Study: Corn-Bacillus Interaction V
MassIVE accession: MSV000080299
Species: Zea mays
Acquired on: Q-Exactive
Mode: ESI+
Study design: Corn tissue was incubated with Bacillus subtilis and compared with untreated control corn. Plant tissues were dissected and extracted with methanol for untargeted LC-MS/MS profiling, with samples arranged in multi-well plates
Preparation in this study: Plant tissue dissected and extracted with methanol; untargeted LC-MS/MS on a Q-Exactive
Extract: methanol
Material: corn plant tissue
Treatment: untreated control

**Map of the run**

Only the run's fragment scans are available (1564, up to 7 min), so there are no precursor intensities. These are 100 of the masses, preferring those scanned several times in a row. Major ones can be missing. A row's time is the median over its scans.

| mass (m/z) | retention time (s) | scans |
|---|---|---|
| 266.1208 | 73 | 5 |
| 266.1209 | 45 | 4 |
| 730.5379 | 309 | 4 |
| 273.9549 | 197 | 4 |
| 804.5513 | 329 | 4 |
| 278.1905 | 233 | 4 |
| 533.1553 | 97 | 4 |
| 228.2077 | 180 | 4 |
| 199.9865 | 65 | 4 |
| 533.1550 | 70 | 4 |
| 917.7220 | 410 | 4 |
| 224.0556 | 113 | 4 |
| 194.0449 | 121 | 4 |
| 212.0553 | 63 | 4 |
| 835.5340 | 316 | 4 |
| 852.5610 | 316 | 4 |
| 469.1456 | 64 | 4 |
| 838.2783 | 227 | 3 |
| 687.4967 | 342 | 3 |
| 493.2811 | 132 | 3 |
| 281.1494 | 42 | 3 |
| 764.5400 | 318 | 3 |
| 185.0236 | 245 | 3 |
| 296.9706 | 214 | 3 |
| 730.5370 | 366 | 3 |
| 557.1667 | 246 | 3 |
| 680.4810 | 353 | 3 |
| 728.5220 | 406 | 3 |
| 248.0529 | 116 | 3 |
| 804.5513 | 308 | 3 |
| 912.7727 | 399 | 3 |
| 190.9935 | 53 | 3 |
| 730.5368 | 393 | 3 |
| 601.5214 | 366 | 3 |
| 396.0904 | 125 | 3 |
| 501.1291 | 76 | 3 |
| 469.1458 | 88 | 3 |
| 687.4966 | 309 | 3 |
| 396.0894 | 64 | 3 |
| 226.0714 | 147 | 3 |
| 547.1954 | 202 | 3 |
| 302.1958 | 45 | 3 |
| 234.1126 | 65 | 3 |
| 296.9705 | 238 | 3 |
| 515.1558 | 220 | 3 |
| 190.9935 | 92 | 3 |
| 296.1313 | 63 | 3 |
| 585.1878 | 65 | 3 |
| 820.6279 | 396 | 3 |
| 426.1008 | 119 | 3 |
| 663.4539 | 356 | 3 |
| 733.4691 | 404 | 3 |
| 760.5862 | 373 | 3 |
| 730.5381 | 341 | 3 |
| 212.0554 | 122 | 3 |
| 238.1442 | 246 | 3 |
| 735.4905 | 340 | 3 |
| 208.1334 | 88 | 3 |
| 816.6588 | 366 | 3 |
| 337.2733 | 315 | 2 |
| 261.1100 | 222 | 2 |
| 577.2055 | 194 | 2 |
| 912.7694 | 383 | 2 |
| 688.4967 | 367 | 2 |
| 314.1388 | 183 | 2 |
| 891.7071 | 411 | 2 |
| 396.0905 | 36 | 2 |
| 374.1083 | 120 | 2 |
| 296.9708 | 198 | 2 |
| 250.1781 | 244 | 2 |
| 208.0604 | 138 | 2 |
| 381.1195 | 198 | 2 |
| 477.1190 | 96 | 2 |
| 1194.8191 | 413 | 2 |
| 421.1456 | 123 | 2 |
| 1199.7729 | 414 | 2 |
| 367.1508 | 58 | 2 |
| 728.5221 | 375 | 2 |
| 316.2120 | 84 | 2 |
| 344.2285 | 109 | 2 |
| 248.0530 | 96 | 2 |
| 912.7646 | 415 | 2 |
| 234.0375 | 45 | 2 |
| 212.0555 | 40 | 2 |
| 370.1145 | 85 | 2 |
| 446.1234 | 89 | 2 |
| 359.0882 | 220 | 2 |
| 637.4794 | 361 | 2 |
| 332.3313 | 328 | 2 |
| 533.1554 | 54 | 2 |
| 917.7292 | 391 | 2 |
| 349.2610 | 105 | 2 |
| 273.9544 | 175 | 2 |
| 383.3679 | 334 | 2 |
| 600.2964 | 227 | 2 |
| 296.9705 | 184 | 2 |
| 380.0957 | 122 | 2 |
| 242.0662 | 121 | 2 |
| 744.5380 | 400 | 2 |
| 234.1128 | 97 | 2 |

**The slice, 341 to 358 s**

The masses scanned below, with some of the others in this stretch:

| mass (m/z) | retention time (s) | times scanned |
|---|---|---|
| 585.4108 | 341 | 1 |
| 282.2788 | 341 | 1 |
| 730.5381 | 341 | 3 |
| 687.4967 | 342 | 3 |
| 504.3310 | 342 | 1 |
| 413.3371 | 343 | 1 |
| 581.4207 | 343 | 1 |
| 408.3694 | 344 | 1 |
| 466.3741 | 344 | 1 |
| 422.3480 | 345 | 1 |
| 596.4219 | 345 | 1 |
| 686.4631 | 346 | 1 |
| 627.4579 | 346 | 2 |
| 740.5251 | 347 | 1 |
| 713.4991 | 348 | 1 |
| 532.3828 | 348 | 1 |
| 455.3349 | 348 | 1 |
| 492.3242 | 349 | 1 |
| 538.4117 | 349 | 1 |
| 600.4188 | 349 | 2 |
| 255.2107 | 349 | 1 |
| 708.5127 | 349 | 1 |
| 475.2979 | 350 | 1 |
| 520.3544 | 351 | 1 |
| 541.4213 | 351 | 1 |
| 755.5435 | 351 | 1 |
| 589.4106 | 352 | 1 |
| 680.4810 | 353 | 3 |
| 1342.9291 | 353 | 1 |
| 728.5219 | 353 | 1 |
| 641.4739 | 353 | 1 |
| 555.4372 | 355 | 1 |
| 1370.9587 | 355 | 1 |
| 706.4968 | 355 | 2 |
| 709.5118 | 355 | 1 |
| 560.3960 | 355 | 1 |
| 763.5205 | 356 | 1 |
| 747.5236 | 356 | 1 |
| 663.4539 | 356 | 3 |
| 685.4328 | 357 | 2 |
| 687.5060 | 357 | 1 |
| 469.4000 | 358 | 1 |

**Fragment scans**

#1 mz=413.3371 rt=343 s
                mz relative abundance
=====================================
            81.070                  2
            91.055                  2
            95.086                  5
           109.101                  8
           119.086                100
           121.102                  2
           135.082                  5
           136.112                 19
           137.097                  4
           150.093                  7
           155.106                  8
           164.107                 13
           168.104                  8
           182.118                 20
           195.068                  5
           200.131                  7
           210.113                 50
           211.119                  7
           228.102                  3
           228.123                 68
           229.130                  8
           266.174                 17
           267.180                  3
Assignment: Best ion formula, uncertain: C23H45N2O4+.
Peak formulas, by exact mass: 95.086: C7H11+ | 109.101: C8H13+ | 119.086: C9H11+ | 136.112: C9H14N+ | 155.106: C9H15O2+ | 164.107: C10H14NO+ | 182.118: C10H16NO2+ | 210.113: C11H16NO3+ | 228.123: C11H18NO4+

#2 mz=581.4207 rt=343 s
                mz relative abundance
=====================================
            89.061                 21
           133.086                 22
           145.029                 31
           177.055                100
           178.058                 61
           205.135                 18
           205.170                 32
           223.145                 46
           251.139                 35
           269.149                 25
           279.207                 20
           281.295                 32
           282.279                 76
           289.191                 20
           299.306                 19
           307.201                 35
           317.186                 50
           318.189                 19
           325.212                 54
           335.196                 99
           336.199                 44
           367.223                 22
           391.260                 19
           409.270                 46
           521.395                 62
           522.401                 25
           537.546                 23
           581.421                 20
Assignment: By mass alone: 133.086 C6H13O3+. Commonly read as 133.086 (polyethylene glycol unit), though other structures fit.

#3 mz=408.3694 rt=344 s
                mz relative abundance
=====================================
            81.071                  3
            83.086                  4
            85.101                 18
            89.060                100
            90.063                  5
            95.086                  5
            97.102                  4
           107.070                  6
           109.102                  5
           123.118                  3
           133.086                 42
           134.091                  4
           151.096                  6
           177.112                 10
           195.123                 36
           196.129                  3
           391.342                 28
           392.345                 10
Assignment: Tentatively 2-[2-[2-(2-tetradecoxyethoxy)ethoxy]ethoxy]ethanol, CCCCCCCCCCCCCCOCCOCCOCCOCCO or a related isomer (C22H46O5, [M+NH4]+). Class: Organooxygen compounds.
Peak formulas, by exact mass: 83.086: C6H11+ | 85.101: C6H13+ | 95.086: C7H11+ | 107.070: C4H11O3+ | 151.096: C6H15O4+ | 195.123: C8H19O5+ | 391.342: C22H47O5+

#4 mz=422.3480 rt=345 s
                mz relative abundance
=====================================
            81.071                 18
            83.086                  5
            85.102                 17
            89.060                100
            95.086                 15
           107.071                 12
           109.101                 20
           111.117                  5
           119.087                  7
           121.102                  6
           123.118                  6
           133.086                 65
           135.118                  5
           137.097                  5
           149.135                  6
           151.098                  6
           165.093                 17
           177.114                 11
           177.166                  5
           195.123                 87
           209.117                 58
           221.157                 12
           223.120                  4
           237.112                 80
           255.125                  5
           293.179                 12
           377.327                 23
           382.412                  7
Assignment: Ion C22H48NO6+, likely [M+NH4]+ of C22H44O6; structure open.
Peak formulas, by exact mass: 81.071: C6H9+ | 83.086: C6H11+ | 85.102: C6H13+ | 95.086: C7H11+ | 109.101: C8H13+ | 111.117: C8H15+ | 121.102: C9H13+ | 195.123: C8H19O5+ | 209.117: C12H17O3+ | 377.327: C21H45O5+
Candidates for C22H44O6 [M+NH4]+, with the chance of each: 2-[2-[2-(2-hydroxyethoxy)ethoxy]ethoxy]ethyl tetradecanoate, CCCCCCCCCCCCCC(=O)OCCOCCOCCOCCO: 38% | something else: 62%

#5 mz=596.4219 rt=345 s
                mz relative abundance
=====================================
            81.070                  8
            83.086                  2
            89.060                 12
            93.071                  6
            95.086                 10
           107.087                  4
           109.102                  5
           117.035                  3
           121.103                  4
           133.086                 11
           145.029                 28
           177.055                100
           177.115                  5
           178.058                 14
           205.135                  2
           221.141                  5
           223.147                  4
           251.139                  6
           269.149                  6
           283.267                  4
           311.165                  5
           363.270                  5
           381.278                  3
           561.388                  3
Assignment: By mass alone: 133.086 C6H13O3+, 95.086 C7H11+, 89.060 C4H9O2+, 81.070 C6H9+.

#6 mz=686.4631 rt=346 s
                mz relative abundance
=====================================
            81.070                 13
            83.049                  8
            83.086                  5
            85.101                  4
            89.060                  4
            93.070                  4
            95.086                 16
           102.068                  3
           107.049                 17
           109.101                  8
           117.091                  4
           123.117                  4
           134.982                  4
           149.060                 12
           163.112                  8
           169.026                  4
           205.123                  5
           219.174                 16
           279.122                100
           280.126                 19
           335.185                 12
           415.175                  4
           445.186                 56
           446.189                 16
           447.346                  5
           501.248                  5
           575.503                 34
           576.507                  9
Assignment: Best ion formula, uncertain: C40H64NO8+.
Peak formulas, by exact mass: 81.070: C6H9+ | 83.049: C5H7O+ | 83.086: C6H11+ | 85.101: C6H13+ | 95.086: C7H11+ | 107.049: C7H7O+ | 109.101: C8H13+ | 123.117: C9H15+ | 149.060: C9H9O2+ | 163.112: C11H15O+ | 205.123: C13H17O2+ | 219.174: C15H23O+ | 279.122: C15H19O5+ | 335.185: C19H27O5+ | 445.186: C24H29O8+ | 447.346: C28H47O4+ | 501.248: C28H37O8+
Candidates for C40H60O8 [M+NH4]+, with the chance of each: CC(C)(C)c1cc(CCC(=O)OCC2(COC(=O)CCc3cc(C(C)(C)C)c(O)c(C(C)(C)C)c3)COCOC2)cc(C(C)(C)C)c1O (in silico): 15% | something else: 85%

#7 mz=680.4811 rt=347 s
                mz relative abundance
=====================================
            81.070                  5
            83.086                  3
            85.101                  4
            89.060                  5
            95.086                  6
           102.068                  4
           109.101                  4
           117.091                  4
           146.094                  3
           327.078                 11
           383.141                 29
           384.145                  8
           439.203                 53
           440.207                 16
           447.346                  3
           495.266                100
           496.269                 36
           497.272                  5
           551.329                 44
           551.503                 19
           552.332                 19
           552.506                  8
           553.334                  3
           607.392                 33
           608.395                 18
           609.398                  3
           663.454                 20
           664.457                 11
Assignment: Likely Tris(2,4-di-tert-butylphenyl)phosphate, CC(C)(C)c1ccc(OP(=O)(Oc2ccc(C(C)(C)C)cc2C(C)(C)C)Oc2ccc(C(C)(C)C)cc2C(C)(C)C)c(C(C)(C)C)c1 (C42H63O4P, [M+NH4]+). Class: Organic phosphoric acids and derivatives.
Peak formulas, by exact mass: 81.070: C6H9+ | 95.086: C7H11+ | 327.078: C18H16O4P+ | 383.141: C22H24O4P+ | 439.203: C26H32O4P+ | 495.266: C30H40O4P+ | 551.329: C34H48O4P+ | 607.392: C38H56O4P+ | 663.454: C42H64O4P+
Candidates for C42H63O4P [M+NH4]+, with the chance of each: Tris(2,4-di-tert-butylphenyl)phosphate, CC(C)(C)c1ccc(OP(=O)(Oc2ccc(C(C)(C)C)cc2C(C)(C)C)Oc2ccc(C(C)(C)C)cc2C(C)(C)C)c(C(C)(C)C)c1: 83% | something else: 17%

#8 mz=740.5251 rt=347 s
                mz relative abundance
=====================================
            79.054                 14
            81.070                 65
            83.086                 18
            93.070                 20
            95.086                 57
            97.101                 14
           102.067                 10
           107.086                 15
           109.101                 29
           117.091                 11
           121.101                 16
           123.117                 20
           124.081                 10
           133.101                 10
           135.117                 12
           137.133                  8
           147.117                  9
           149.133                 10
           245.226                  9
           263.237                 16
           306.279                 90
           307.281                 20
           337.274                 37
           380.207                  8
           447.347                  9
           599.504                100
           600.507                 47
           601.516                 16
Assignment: Lipid: PE 36:4 (C41H74NO8P, [M+H]+).
Peak formulas, by exact mass: 79.054: C6H7+ | 81.070: C6H9+ | 83.086: C6H11+ | 93.070: C7H9+ | 95.086: C7H11+ | 97.101: C7H13+ | 107.086: C8H11+ | 109.101: C8H13+ | 117.091: C6H13O2+ | 121.101: C9H13+ | 123.117: C9H15+ | 133.101: C10H13+ | 135.117: C10H15+ | 137.133: C10H17+ | 147.117: C11H15+ | 149.133: C11H17+ | 245.226: C18H29+ | 263.237: C18H31O+ | 306.279: C20H36NO+ | 337.274: C21H37O3+ | 447.347: C28H47O4+ | 599.504: C39H67O4+

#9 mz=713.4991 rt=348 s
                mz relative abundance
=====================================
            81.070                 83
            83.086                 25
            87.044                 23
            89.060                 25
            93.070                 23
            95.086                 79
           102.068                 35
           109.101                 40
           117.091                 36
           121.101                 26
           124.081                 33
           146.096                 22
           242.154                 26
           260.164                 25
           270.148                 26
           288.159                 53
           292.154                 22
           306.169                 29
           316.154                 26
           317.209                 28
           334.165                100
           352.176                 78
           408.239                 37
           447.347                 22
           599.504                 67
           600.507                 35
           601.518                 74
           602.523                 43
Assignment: By mass alone: 121.101 C9H13+, 117.091 C6H13O2+, 109.101 C8H13+, 95.086 C7H11+, 93.070 C7H9+, 89.060 C4H9O2+, 87.044 C4H7O2+, 83.086 C6H11+, 81.070 C6H9+. Commonly read as 89.060 (polyethylene glycol unit), though other structures fit.

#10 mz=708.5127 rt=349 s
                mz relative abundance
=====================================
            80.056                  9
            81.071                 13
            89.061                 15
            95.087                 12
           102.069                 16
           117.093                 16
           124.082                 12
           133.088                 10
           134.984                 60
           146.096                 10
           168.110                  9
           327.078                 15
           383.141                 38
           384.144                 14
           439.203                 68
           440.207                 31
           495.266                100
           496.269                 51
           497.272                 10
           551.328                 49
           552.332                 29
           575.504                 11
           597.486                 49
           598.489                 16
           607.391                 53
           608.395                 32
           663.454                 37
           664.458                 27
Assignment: Neutral losses: C2H7N to 663.454. By mass alone: 146.096 C10H12N+.

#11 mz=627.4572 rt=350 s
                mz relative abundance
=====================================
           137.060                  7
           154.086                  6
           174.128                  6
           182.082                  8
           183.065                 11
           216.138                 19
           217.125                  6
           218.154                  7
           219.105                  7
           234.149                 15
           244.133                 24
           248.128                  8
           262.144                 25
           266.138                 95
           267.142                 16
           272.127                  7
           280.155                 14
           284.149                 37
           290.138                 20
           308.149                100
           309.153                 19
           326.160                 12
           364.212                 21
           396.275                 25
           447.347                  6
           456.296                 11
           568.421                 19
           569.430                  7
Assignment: Best ion formula, uncertain: C34H63N2O8+.
Peak formulas, by exact mass: 137.060: C8H9O2+ | 154.086: C8H12NO2+ | 174.128: C12H16N+ | 182.082: C9H12NO3+ | 183.065: C9H11O4+ | 216.138: C14H18NO+ | 218.154: C14H20NO+ | 234.149: C14H20NO2+ | 244.133: C15H18NO2+ | 248.128: C14H18NO3+ | 262.144: C15H20NO3+ | 266.138: C14H20NO4+ | 272.127: C16H18NO3+ | 280.155: C15H22NO4+ | 284.149: C14H22NO5+ | 290.138: C16H20NO4+ | 308.149: C16H22NO5+ | 326.160: C16H24NO6+ | 396.275: C22H38NO5+ | 447.347: C28H47O4+ | 456.296: C24H42NO7+ | 568.421: C32H58NO7+

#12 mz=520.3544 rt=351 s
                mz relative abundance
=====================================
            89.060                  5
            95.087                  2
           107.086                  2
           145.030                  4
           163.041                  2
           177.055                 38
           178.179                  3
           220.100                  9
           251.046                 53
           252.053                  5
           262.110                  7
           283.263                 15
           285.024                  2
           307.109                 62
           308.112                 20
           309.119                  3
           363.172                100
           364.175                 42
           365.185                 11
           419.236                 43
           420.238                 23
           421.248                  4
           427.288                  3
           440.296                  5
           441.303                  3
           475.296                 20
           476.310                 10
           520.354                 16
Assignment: [M+NH4]+ of C30H47O4P; best candidate, uncertain: bis(2,4-ditert-butylphenyl) ethyl phosphate, CCOP(=O)(Oc1ccc(C(C)(C)C)cc1C(C)(C)C)Oc1ccc(C(C)(C)C)cc1C(C)(C)C.
Peak formulas, by exact mass: 251.046: C12H12O4P+ | 307.109: C16H20O4P+ | 363.172: C20H28O4P+ | 419.236: C24H36O4P+ | 475.296: C28H44O4P+ | 520.354: C30H51NO4P+ (precursor)
Candidates for C30H47O4P [M+NH4]+, with the chance of each: bis(2,4-ditert-butylphenyl) ethyl phosphate, CCOP(=O)(Oc1ccc(C(C)(C)C)cc1C(C)(C)C)Oc1ccc(C(C)(C)C)cc1C(C)(C)C: 65% | something else: 35%

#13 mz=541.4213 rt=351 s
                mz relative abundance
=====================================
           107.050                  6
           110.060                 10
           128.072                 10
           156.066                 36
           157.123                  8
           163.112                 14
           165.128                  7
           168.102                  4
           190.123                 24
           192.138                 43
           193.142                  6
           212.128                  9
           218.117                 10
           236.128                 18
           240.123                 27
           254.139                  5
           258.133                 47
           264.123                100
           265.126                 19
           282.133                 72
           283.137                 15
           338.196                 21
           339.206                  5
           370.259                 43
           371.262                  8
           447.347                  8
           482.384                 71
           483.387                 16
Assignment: Formula candidates: C30H57N2O6+ 0.79. If C30H57N2O6+: assigned product ions: 482.384 C28H52NO5+, 447.347 C28H47O4+, 370.259 C20H36NO5+, 282.133 C14H20NO5+, 264.123 C14H18NO4+, 258.133 C12H20NO5+, 254.139 C13H20NO4+, 240.123 C12H18NO4+, 236.128 C13H18NO3+, 218.117 C13H16NO2+, 212.128 C11H18NO3+, 192.138 C12H18NO+, 190.123 C12H16NO+, 168.102 C9H14NO2+, 165.128 C11H17O+, 163.112 C11H15O+, 157.123 C9H17O2+, 156.066 C7H10NO3+, 110.060 C6H8NO+.

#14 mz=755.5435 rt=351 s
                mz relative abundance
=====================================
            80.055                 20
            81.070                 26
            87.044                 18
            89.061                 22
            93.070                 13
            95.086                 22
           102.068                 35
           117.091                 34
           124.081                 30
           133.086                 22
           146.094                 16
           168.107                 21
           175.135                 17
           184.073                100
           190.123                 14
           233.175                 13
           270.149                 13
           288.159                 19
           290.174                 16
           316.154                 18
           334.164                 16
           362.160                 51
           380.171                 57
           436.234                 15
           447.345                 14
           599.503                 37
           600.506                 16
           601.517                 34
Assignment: Best ion formula, uncertain: C42H77NO8P+. The selected precursor is its M+1 isotope peak.

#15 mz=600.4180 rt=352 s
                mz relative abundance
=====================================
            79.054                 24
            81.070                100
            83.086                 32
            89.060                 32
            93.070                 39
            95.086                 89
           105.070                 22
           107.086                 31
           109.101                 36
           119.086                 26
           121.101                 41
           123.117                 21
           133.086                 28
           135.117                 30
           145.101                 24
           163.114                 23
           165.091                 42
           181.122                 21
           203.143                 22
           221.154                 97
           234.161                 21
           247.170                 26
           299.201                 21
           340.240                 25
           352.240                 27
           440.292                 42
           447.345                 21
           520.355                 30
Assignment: By mass alone: 145.101 C11H13+, 135.117 C10H15+, 133.086 C6H13O3+, 123.117 C9H15+, 121.101 C9H13+, 119.086 C9H11+, 109.101 C8H13+, 107.086 C8H11+, 105.070 C8H9+, 95.086 C7H11+, 93.070 C7H9+, 89.060 C4H9O2+, 83.086 C6H11+, 81.070 C6H9+, 79.054 C6H7+. Commonly read as 133.086 (polyethylene glycol unit), 89.060 (polyethylene glycol unit), though other structures fit.

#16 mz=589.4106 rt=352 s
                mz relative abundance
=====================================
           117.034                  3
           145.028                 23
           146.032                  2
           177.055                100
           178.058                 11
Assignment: Best ion formula, uncertain: C35H57O7+.
Peak formulas, by exact mass: 145.028: C9H5O2+ | 177.055: C10H9O3+

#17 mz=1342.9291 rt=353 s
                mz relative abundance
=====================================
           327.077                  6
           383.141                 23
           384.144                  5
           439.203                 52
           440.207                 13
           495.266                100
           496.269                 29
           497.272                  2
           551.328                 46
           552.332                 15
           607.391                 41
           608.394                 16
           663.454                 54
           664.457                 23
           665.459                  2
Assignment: Elutes with scan 7, and the two masses fit one molecule, C42H63O4P, as [M+NH4]+ there and [2M+NH4]+ here. That would make the ion C84H130NO8P2+.

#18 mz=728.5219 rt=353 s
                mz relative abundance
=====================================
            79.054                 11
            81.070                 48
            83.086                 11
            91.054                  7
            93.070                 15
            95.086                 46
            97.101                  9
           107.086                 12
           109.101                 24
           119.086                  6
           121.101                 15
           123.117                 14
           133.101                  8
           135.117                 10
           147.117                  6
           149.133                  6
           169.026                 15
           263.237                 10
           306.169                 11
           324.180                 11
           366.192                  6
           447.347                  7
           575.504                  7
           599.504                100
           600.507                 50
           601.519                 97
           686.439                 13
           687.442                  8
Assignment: Best ion formula, uncertain: C40H75NO8P+.
Peak formulas, by exact mass: 79.054: C6H7+ | 81.070: C6H9+ | 83.086: C6H11+ | 91.054: C7H7+ | 93.070: C7H9+ | 95.086: C7H11+ | 97.101: C7H13+ | 107.086: C8H11+ | 109.101: C8H13+ | 119.086: C9H11+ | 121.101: C9H13+ | 123.117: C9H15+ | 133.101: C10H13+ | 135.117: C10H15+ | 147.117: C11H15+ | 149.133: C11H17+ | 169.026: C4H10O5P+ | 263.237: C18H31O+ | 306.169: C17H24NO4+ | 324.180: C17H26NO5+ | 447.347: C28H47O4+ | 575.504: C37H67O4+ | 599.504: C39H67O4+ | 601.519: C39H69O4+
Candidates for C40H71O8P [M+NH4]+, with the chance of each: CCCCCC=CCC=CCCCCCCCC(=O)OCC(COP(=O)(O)OC)OC(=O)CCCCCCCC=CCC=CCCCCC: 13% | something else: 87%

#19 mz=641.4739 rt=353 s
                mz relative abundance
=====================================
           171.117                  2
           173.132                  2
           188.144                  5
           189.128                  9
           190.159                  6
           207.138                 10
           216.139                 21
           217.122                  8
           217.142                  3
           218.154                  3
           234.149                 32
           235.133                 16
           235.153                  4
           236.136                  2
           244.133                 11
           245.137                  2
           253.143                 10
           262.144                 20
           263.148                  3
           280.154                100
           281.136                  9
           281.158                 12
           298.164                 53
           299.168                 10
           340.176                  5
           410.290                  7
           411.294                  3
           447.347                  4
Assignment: Best ion formula, uncertain: C35H65N2O8+.
Peak formulas, by exact mass: 188.144: C13H18N+ | 189.128: C13H17O+ | 190.159: C13H20N+ | 207.138: C13H19O2+ | 216.139: C14H18NO+ | 217.122: C14H17O2+ | 234.149: C14H20NO2+ | 235.133: C14H19O3+ | 244.133: C15H18NO2+ | 253.143: C14H21O4+ | 262.144: C15H20NO3+ | 280.154: C15H22NO4+ | 281.136: C10H21N2O7+ | 298.164: C15H24NO5+ | 340.176: C17H26NO6+ | 410.290: C23H40NO5+

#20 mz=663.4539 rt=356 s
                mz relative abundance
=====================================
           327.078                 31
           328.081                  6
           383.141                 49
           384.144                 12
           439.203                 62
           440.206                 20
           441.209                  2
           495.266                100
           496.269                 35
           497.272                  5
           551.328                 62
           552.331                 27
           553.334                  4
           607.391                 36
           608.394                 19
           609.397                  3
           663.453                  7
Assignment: Comes out with scan 7, and together they fit one molecule, C42H63O4P, as [M+NH4]+ there and [M+H]+ here. Tris(2,4-di-tert-butylphenyl)phosphate, C42H63O4P, [M+H]+, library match (level 2). SMILES CC(C)(C)c1ccc(OP(=O)(Oc2ccc(C(C)(C)C)cc2C(C)(C)C)Oc2ccc(C(C)(C)C)cc2C(C)(C)C)c(C(C)(C)C)c1.
Peak formulas, by exact mass: 327.078: C18H16O4P+ | 383.141: C22H24O4P+ | 439.203: C26H32O4P+ | 495.266: C30H40O4P+ | 551.328: C34H48O4P+ | 607.391: C38H56O4P+ | 663.453: C42H64O4P+ (precursor)

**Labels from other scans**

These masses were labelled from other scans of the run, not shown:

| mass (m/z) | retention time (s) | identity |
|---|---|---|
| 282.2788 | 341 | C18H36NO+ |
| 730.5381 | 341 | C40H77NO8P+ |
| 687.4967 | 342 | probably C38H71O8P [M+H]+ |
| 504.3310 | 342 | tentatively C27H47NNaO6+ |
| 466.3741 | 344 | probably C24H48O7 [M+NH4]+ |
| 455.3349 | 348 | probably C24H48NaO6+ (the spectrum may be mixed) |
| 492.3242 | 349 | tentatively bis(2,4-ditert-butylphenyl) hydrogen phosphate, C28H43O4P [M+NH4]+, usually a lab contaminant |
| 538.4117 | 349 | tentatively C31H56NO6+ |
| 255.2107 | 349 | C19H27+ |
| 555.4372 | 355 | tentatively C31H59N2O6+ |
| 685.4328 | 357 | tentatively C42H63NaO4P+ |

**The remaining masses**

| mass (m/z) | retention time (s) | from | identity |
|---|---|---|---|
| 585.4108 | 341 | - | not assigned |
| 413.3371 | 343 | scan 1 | tentatively C23H45N2O4+ |
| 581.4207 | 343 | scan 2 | not assigned |
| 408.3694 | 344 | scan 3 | tentatively 2-[2-[2-(2-tetradecoxyethoxy)ethoxy]ethoxy]ethanol or an isomer, C22H46O5 [M+NH4]+, usually a lab contaminant |
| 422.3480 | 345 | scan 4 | probably C22H44O6 [M+NH4]+ |
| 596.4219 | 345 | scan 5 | not assigned |
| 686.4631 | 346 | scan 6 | tentatively C40H64NO8+ |
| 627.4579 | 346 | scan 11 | tentatively C34H63N2O8+ |
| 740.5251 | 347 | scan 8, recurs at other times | PE 36:4, C41H74NO8P [M+H]+ (perhaps background, or a peak's tail) |
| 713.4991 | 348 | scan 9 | not assigned |
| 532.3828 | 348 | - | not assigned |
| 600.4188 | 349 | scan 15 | not assigned |
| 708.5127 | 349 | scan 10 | not assigned |
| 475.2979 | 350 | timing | probably [M+H]+ of the molecule that gives 492.3242 (C28H43O4P), usually a lab contaminant |
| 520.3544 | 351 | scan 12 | tentatively bis(2,4-ditert-butylphenyl) ethyl phosphate, C30H47O4P [M+NH4]+, usually a lab contaminant |
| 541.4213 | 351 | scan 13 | not assigned |
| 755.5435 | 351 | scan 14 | perhaps an isotope peak of C42H77NO8P+ |
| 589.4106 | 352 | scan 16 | tentatively C35H57O7+ |
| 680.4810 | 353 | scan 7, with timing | probably [M+NH4]+ of the molecule that gives 663.4539 (putatively Tris(2,4-di-tert-butylphenyl)phosphate), usually a lab contaminant |
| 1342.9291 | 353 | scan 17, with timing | probably [2M+NH4]+ of the molecule that gives 663.4539 (putatively Tris(2,4-di-tert-butylphenyl)phosphate), usually a lab contaminant |
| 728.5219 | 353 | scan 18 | tentatively C40H75NO8P+ |
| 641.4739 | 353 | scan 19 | tentatively C35H65N2O8+ |
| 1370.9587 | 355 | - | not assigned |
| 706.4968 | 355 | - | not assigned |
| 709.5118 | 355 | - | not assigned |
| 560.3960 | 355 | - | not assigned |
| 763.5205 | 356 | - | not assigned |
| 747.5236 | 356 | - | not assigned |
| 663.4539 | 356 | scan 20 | putatively Tris(2,4-di-tert-butylphenyl)phosphate, C42H63O4P [M+H]+, usually a lab contaminant |
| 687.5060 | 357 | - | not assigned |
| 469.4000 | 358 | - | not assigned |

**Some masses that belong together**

- At 349 s, 2 masses probably come from one molecule, tentatively bis(2,4-ditert-butylphenyl) hydrogen phosphate (C28H43O4P), usually a lab contaminant: 492.3242 [M+NH4]+ and 475.2979 [M+H]+.
- At 356 s, 3 masses probably come from one molecule, putatively Tris(2,4-di-tert-butylphenyl)phosphate (C42H63O4P), usually a lab contaminant: 663.4539 [M+H]+, 680.4810 [M+NH4]+ and 1342.9291 [2M+NH4]+.